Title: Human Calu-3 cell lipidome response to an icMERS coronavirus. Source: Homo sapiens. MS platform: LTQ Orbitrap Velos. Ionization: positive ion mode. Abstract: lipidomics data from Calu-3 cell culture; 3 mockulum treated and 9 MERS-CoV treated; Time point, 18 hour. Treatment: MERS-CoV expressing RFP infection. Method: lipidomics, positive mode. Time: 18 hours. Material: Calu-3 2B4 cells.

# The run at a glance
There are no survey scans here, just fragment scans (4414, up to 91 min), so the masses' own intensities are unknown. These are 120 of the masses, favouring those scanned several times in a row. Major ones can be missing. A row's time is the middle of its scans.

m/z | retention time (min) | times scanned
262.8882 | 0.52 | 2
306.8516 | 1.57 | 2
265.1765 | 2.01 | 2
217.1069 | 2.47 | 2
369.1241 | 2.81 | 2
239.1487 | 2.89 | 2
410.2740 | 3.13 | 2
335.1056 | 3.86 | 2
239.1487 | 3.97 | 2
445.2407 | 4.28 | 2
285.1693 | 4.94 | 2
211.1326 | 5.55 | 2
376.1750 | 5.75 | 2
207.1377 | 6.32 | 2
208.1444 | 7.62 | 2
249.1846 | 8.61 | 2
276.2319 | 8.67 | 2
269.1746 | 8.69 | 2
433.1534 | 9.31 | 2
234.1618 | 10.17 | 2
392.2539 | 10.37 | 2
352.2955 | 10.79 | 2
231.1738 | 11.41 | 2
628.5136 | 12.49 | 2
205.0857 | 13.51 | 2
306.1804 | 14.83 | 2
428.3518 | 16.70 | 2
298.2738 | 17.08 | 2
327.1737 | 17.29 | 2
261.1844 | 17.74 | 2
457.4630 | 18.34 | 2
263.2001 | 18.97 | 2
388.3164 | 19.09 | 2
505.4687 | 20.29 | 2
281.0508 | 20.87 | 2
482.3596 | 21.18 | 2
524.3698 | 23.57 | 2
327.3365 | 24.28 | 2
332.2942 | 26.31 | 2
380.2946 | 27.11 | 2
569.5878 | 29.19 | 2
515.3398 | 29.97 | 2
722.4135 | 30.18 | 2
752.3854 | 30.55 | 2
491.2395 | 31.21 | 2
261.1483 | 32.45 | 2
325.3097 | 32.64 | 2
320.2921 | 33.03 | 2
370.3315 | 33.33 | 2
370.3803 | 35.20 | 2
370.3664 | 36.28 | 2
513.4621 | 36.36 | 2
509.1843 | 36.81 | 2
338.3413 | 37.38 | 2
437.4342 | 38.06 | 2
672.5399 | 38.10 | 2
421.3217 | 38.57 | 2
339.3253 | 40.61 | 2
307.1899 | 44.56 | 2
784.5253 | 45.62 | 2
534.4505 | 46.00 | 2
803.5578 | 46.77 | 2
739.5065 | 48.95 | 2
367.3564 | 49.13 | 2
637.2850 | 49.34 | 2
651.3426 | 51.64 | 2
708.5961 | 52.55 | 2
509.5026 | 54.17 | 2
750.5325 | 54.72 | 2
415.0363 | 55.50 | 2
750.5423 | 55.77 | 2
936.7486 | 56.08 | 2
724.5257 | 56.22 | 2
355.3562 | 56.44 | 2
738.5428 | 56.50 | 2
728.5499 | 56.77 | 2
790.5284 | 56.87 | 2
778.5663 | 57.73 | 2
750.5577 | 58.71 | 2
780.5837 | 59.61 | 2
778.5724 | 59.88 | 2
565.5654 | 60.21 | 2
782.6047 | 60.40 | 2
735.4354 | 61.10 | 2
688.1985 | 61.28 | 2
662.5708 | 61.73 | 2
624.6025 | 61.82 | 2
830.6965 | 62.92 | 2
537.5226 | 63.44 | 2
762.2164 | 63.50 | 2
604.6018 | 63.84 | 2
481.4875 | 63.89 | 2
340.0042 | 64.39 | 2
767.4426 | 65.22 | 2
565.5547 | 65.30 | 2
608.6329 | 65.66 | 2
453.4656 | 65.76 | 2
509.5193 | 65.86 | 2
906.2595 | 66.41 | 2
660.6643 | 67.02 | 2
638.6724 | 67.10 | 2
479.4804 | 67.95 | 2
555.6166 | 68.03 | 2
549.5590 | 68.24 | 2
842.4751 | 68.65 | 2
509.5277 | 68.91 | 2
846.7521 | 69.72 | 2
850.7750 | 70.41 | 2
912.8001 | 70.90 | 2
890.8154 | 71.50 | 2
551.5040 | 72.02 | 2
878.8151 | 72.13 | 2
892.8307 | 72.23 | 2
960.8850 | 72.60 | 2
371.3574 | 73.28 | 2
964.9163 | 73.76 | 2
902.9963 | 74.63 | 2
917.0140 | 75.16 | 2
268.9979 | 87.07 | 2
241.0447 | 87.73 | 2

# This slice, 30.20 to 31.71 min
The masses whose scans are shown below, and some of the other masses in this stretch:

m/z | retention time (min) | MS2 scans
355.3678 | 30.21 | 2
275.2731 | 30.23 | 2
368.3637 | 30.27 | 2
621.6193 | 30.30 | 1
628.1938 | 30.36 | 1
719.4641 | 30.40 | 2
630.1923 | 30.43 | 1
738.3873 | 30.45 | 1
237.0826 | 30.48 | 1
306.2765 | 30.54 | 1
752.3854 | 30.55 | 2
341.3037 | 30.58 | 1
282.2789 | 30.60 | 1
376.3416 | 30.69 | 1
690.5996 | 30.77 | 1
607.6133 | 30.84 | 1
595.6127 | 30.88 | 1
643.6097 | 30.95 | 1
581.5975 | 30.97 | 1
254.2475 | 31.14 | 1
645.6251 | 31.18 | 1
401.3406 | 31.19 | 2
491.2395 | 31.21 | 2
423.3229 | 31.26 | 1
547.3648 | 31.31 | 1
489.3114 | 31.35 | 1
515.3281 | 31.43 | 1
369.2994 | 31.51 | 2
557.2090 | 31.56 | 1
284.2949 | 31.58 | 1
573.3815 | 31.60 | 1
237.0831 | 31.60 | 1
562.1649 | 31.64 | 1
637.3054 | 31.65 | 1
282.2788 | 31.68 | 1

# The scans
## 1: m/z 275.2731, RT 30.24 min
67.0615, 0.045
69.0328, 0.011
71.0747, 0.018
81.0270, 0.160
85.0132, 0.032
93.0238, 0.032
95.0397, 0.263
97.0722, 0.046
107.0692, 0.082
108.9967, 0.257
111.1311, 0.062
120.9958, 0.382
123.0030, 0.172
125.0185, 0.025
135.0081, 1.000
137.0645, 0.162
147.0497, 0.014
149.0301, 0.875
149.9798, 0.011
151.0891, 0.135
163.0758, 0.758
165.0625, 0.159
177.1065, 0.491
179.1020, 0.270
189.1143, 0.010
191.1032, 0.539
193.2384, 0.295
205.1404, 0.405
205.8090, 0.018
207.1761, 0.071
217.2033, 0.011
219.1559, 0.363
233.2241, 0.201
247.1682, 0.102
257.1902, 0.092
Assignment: Ion formula C20H35+; adduct and structure open. This scan alone may not settle the call. Much of the strong signal is not assigned to this ion.

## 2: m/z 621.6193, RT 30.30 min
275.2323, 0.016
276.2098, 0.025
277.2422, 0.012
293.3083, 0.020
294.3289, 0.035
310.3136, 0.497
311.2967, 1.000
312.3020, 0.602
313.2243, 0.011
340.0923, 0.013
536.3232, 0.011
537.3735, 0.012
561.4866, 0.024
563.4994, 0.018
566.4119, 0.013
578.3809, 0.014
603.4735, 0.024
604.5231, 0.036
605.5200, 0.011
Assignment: Best ion formula, uncertain: C40H79N2O2+. The selected precursor is its M+2 isotope peak.

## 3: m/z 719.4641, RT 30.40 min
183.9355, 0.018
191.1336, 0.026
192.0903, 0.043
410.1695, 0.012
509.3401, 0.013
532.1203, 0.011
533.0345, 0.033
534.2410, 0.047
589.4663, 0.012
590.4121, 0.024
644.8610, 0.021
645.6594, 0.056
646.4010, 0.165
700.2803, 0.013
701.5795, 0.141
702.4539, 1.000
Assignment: Best ion formula, uncertain: C42H61N4O6+. The selected precursor is its M+2 isotope peak.

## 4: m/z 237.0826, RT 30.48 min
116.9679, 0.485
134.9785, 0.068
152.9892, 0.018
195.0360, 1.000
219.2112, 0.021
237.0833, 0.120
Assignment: Reads as inorganic or metal-containing ion.

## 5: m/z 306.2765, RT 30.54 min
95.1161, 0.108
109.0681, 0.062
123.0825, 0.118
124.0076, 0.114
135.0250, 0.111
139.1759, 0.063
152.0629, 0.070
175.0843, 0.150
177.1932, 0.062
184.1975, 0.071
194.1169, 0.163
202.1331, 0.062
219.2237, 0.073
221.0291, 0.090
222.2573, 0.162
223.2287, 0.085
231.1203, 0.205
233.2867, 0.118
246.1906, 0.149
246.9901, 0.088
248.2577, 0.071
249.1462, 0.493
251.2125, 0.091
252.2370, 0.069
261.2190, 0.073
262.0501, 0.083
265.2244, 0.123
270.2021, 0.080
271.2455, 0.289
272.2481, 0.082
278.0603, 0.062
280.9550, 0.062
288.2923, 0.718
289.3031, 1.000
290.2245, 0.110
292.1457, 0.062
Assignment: Best ion formula, uncertain: C18H37NNaO+. This ion alone may not settle the call.

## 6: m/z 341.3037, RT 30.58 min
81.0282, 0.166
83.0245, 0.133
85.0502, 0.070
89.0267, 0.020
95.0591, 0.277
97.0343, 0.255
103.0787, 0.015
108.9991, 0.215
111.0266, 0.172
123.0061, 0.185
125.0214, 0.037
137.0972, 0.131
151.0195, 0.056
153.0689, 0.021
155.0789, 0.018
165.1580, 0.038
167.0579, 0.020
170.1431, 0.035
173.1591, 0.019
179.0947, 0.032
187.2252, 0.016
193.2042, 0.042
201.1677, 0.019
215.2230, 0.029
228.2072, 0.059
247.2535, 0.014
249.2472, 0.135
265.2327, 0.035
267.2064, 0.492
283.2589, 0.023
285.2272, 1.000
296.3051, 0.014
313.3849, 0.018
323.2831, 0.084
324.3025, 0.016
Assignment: Best ion formula, uncertain: C21H41O3+. This scan alone may not settle the call.

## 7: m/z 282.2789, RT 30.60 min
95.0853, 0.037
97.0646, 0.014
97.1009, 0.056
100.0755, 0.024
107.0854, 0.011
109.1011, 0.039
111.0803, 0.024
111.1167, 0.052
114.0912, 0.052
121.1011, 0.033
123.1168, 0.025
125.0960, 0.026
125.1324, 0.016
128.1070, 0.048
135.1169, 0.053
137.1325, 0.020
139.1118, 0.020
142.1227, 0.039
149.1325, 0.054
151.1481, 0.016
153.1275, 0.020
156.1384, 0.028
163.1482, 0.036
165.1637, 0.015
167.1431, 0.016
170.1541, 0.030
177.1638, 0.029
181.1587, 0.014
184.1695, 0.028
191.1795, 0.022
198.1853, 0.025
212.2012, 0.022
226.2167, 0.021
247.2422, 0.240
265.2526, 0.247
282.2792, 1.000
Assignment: Tentatively the lipid FA 18:1 amide (C18H35NO, [M+H]+).
Peaks:
  m/z 95.0853 C7H11+
  m/z 97.0646 C6H9O+
  m/z 97.1009 C7H13+
  m/z 100.0755 C5H10NO+
  m/z 107.0854 C8H11+
  m/z 109.1011 C8H13+
  m/z 111.0803 C7H11O+
  m/z 111.1167 C8H15+
  m/z 114.0912 C6H12NO+
  m/z 121.1011 C9H13+
  m/z 123.1168 C9H15+
  m/z 125.0960 C8H13O+
  m/z 125.1324 C9H17+
  m/z 128.1070 C7H14NO+
  m/z 135.1169 C10H15+
  m/z 137.1325 C10H17+
  m/z 139.1118 C9H15O+
  m/z 142.1227 C8H16NO+
  m/z 149.1325 C11H17+
  m/z 151.1481 C11H19+
  m/z 153.1275 C10H17O+
  m/z 156.1384 C9H18NO+
  m/z 165.1637 C12H21+
  m/z 167.1431 C11H19O+
  m/z 170.1541 C10H20NO+
  m/z 181.1587 C12H21O+
  m/z 184.1695 C11H22NO+ loss of C7H14
  m/z 198.1853 C12H24NO+ loss of C6H12
  m/z 212.2012 C13H26NO+ loss of C5H10
  m/z 226.2167 C14H28NO+ loss of C4H8
  m/z 247.2422 C18H31+ loss of H2O + NH3
  m/z 265.2526 C18H33O+ loss of NH3
  m/z 282.2792 C18H36NO+ (precursor)

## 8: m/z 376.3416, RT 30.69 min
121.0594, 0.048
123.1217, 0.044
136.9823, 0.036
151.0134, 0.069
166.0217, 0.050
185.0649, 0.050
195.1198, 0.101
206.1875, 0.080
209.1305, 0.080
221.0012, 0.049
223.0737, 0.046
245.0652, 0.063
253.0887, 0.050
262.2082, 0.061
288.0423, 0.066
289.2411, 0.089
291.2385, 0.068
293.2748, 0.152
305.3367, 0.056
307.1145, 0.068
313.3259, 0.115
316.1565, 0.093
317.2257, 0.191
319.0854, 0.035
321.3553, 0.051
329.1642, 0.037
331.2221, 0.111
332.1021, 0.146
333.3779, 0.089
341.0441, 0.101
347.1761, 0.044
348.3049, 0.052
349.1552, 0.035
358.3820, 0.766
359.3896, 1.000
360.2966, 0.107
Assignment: Best ion formula, uncertain: C21H46NO4+. This scan alone may not settle the call.

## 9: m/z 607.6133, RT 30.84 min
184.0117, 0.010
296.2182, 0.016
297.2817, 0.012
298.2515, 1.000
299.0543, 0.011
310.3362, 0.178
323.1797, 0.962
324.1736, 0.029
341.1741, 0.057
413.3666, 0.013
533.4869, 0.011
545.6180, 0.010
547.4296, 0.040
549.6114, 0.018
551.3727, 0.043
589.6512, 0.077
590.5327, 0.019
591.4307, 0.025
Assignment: Candidate ion formulas, none certain: C39H79N2O2+ 0.54. If right, neutral C39H78N2O2, [M+H]+.

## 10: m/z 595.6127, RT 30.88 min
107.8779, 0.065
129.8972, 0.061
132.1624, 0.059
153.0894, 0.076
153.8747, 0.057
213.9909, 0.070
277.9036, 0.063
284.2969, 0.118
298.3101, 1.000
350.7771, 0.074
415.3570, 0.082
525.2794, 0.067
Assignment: Best ion formula, uncertain: C38H79N2O2+. This scan alone may not settle the call.
Peaks:
  m/z 298.3101 C19H40NO+

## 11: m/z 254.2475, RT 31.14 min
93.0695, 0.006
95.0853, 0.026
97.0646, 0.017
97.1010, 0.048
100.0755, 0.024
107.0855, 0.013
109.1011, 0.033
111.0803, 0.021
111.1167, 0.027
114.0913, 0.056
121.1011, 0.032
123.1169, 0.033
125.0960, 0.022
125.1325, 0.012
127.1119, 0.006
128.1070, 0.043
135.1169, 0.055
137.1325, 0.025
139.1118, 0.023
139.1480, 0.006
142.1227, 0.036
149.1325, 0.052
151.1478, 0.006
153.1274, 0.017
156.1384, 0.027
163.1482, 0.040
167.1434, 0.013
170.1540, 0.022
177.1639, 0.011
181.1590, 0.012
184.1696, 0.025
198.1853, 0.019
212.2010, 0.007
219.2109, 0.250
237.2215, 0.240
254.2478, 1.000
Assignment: Tentatively the lipid FA 16:1 amide (C16H31NO, [M+H]+).
Peaks:
  m/z 95.0853 C7H11+
  m/z 97.0646 C6H9O+
  m/z 97.1010 C7H13+
  m/z 100.0755 C5H10NO+
  m/z 107.0855 C8H11+
  m/z 109.1011 C8H13+
  m/z 111.0803 C7H11O+
  m/z 111.1167 C8H15+
  m/z 114.0913 C6H12NO+
  m/z 121.1011 C9H13+
  m/z 123.1169 C9H15+
  m/z 125.0960 C8H13O+
  m/z 125.1325 C9H17+
  m/z 128.1070 C7H14NO+
  m/z 135.1169 C10H15+
  m/z 137.1325 C10H17+
  m/z 139.1118 C9H15O+
  m/z 142.1227 C8H16NO+
  m/z 153.1274 C10H17O+
  m/z 156.1384 C9H18NO+ loss of C7H14
  m/z 167.1434 C11H19O+ loss of C5H13N
  m/z 170.1540 C10H20NO+ loss of C6H12
  m/z 177.1639 C13H21+
  m/z 181.1590 C12H21O+ loss of C4H11N
  m/z 184.1696 C11H22NO+ loss of C5H10
  m/z 198.1853 C12H24NO+ loss of C4H8
  m/z 219.2109 C16H27+ loss of H2O + NH3
  m/z 237.2215 C16H29O+ loss of NH3
  m/z 254.2478 C16H32NO+ (precursor)

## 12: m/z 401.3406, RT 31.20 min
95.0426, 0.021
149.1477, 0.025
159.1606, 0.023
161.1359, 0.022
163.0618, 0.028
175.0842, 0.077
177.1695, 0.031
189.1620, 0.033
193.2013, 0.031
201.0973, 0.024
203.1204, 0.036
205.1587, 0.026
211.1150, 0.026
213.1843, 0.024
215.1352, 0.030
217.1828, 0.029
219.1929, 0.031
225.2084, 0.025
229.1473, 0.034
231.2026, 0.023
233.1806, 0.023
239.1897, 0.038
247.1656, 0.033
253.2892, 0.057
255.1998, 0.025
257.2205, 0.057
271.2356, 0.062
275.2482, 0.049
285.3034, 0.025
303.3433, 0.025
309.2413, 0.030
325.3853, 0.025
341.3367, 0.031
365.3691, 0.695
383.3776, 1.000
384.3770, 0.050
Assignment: Ion formula C27H45O2+; adduct and structure open. This scan alone may not settle the call. Much of the strong signal is not assigned to this ion.

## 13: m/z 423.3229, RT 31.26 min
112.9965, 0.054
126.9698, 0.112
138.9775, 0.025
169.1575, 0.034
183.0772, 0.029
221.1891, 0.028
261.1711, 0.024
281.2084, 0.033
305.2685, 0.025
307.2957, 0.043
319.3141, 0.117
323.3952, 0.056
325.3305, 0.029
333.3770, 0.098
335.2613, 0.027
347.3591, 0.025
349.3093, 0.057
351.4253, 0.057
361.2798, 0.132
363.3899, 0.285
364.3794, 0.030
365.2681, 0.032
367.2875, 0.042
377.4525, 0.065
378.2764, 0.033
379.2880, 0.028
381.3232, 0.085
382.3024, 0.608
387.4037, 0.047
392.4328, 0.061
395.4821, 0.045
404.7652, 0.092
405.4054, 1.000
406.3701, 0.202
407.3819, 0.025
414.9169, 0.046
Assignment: Best ion formula, uncertain: C27H44NaO2+. This ion alone may not settle the call. Much of the strong signal is not assigned to this ion.

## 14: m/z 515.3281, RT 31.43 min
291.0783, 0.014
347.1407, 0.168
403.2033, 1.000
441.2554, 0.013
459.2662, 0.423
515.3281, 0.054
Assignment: Likely formula C31H47O4P ([M+H]+, ion C31H48O4P+).
Peaks:
  m/z 347.1407 C19H24O4P+
  m/z 403.2033 C23H32O4P+
  m/z 459.2662 C27H40O4P+ loss of C4H8
  m/z 515.3281 C31H48O4P+ (precursor)

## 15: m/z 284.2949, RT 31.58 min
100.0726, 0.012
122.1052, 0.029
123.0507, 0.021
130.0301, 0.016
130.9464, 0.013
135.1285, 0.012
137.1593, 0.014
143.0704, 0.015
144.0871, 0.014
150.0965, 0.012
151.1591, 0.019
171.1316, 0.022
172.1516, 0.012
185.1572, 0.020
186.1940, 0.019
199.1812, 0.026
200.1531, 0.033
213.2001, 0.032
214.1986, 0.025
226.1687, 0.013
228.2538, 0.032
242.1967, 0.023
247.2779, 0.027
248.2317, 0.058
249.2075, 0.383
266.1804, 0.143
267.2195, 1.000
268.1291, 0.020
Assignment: Best ion formula, uncertain: C18H38NO+.

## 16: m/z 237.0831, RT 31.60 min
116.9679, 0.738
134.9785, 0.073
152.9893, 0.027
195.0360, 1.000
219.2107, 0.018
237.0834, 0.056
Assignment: Reads as inorganic or metal-containing ion.

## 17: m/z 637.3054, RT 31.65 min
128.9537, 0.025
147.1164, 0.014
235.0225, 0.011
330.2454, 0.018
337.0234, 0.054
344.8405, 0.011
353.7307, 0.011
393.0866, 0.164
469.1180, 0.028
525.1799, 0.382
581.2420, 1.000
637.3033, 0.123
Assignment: Neutral losses: C4H8 to 581.2420. Candidate ion formulas, none certain: C29H49O15+ 0.85. If right, neutral C29H48O15, [M+H]+. Under C29H49O15+: fragments: 581.2420 C25H41O15+, 525.1799 C21H33O15+, 393.0866 C11H21O15+.

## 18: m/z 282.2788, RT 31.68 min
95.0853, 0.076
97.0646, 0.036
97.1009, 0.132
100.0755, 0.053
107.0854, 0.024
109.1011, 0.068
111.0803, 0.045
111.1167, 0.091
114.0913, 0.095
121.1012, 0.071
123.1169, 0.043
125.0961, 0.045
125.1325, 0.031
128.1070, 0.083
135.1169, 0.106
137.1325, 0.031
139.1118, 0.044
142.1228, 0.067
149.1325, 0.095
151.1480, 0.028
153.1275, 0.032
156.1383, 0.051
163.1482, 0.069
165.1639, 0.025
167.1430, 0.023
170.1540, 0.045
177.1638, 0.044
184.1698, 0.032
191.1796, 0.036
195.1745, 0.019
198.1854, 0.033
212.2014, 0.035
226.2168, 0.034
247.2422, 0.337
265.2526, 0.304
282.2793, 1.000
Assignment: Tentatively the lipid FA 18:1 amide (C18H35NO, [M+H]+).
Peaks:
  m/z 95.0853 C7H11+
  m/z 97.0646 C6H9O+
  m/z 97.1009 C7H13+
  m/z 100.0755 C5H10NO+
  m/z 107.0854 C8H11+
  m/z 109.1011 C8H13+
  m/z 111.0803 C7H11O+
  m/z 111.1167 C8H15+
  m/z 114.0913 C6H12NO+
  m/z 121.1012 C9H13+
  m/z 123.1169 C9H15+
  m/z 125.0961 C8H13O+
  m/z 125.1325 C9H17+
  m/z 128.1070 C7H14NO+
  m/z 135.1169 C10H15+
  m/z 137.1325 C10H17+
  m/z 139.1118 C9H15O+
  m/z 142.1228 C8H16NO+
  m/z 149.1325 C11H17+
  m/z 151.1480 C11H19+
  m/z 153.1275 C10H17O+
  m/z 156.1383 C9H18NO+
  m/z 165.1639 C12H21+
  m/z 167.1430 C11H19O+
  m/z 170.1540 C10H20NO+
  m/z 184.1698 C11H22NO+ loss of C7H14
  m/z 195.1745 C13H23O+ loss of C5H13N
  m/z 198.1854 C12H24NO+ loss of C6H12
  m/z 212.2014 C13H26NO+ loss of C5H10
  m/z 226.2168 C14H28NO+ loss of C4H8
  m/z 247.2422 C18H31+ loss of H2O + NH3
  m/z 265.2526 C18H33O+ loss of NH3
  m/z 282.2793 C18H36NO+ (precursor)

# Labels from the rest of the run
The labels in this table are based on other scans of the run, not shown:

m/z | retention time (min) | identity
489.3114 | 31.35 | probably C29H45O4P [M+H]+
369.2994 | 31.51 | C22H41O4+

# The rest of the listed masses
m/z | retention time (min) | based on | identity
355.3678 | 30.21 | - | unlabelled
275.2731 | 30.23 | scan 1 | probably C20H35+ (the spectrum may be mixed)
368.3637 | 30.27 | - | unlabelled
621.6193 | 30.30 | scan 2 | perhaps an isotope peak of C40H79N2O2+
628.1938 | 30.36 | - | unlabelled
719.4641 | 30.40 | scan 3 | perhaps an isotope peak of C42H61N4O6+
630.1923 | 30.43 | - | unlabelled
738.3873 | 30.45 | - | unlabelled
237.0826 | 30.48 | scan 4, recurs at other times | probably an inorganic or metal-containing ion (perhaps background, or a peak's tail)
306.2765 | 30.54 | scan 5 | tentatively C18H37NNaO+
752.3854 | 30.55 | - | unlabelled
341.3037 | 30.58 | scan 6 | tentatively C21H41O3+
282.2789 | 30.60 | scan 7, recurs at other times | tentatively FA 18:1 amide, C18H35NO [M+H]+, usually a lab contaminant (perhaps background, or a peak's tail)
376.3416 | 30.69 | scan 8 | tentatively C21H46NO4+
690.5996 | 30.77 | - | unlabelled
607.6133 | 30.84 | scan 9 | unlabelled
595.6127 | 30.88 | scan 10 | tentatively C38H79N2O2+
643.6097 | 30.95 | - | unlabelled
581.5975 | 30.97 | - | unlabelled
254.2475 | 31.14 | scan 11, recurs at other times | tentatively FA 16:1 amide, C16H31NO [M+H]+, usually a lab contaminant (perhaps background, or a peak's tail)
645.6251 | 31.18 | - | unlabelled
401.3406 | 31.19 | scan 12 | probably C27H45O2+ (the spectrum may be mixed)
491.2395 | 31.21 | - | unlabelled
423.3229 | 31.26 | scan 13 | tentatively C27H44NaO2+ (the spectrum may be mixed)
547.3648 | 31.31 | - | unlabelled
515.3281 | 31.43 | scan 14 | probably C31H47O4P [M+H]+
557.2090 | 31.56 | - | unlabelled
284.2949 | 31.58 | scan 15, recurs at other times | tentatively C18H38NO+ (perhaps background, or a peak's tail)
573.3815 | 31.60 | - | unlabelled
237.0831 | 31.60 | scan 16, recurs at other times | probably an inorganic or metal-containing ion (perhaps background, or a peak's tail)
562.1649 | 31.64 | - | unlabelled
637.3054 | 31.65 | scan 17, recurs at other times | unlabelled (perhaps background, or a peak's tail)
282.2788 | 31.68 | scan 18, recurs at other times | tentatively FA 18:1 amide, C18H35NO [M+H]+, usually a lab contaminant (perhaps background, or a peak's tail)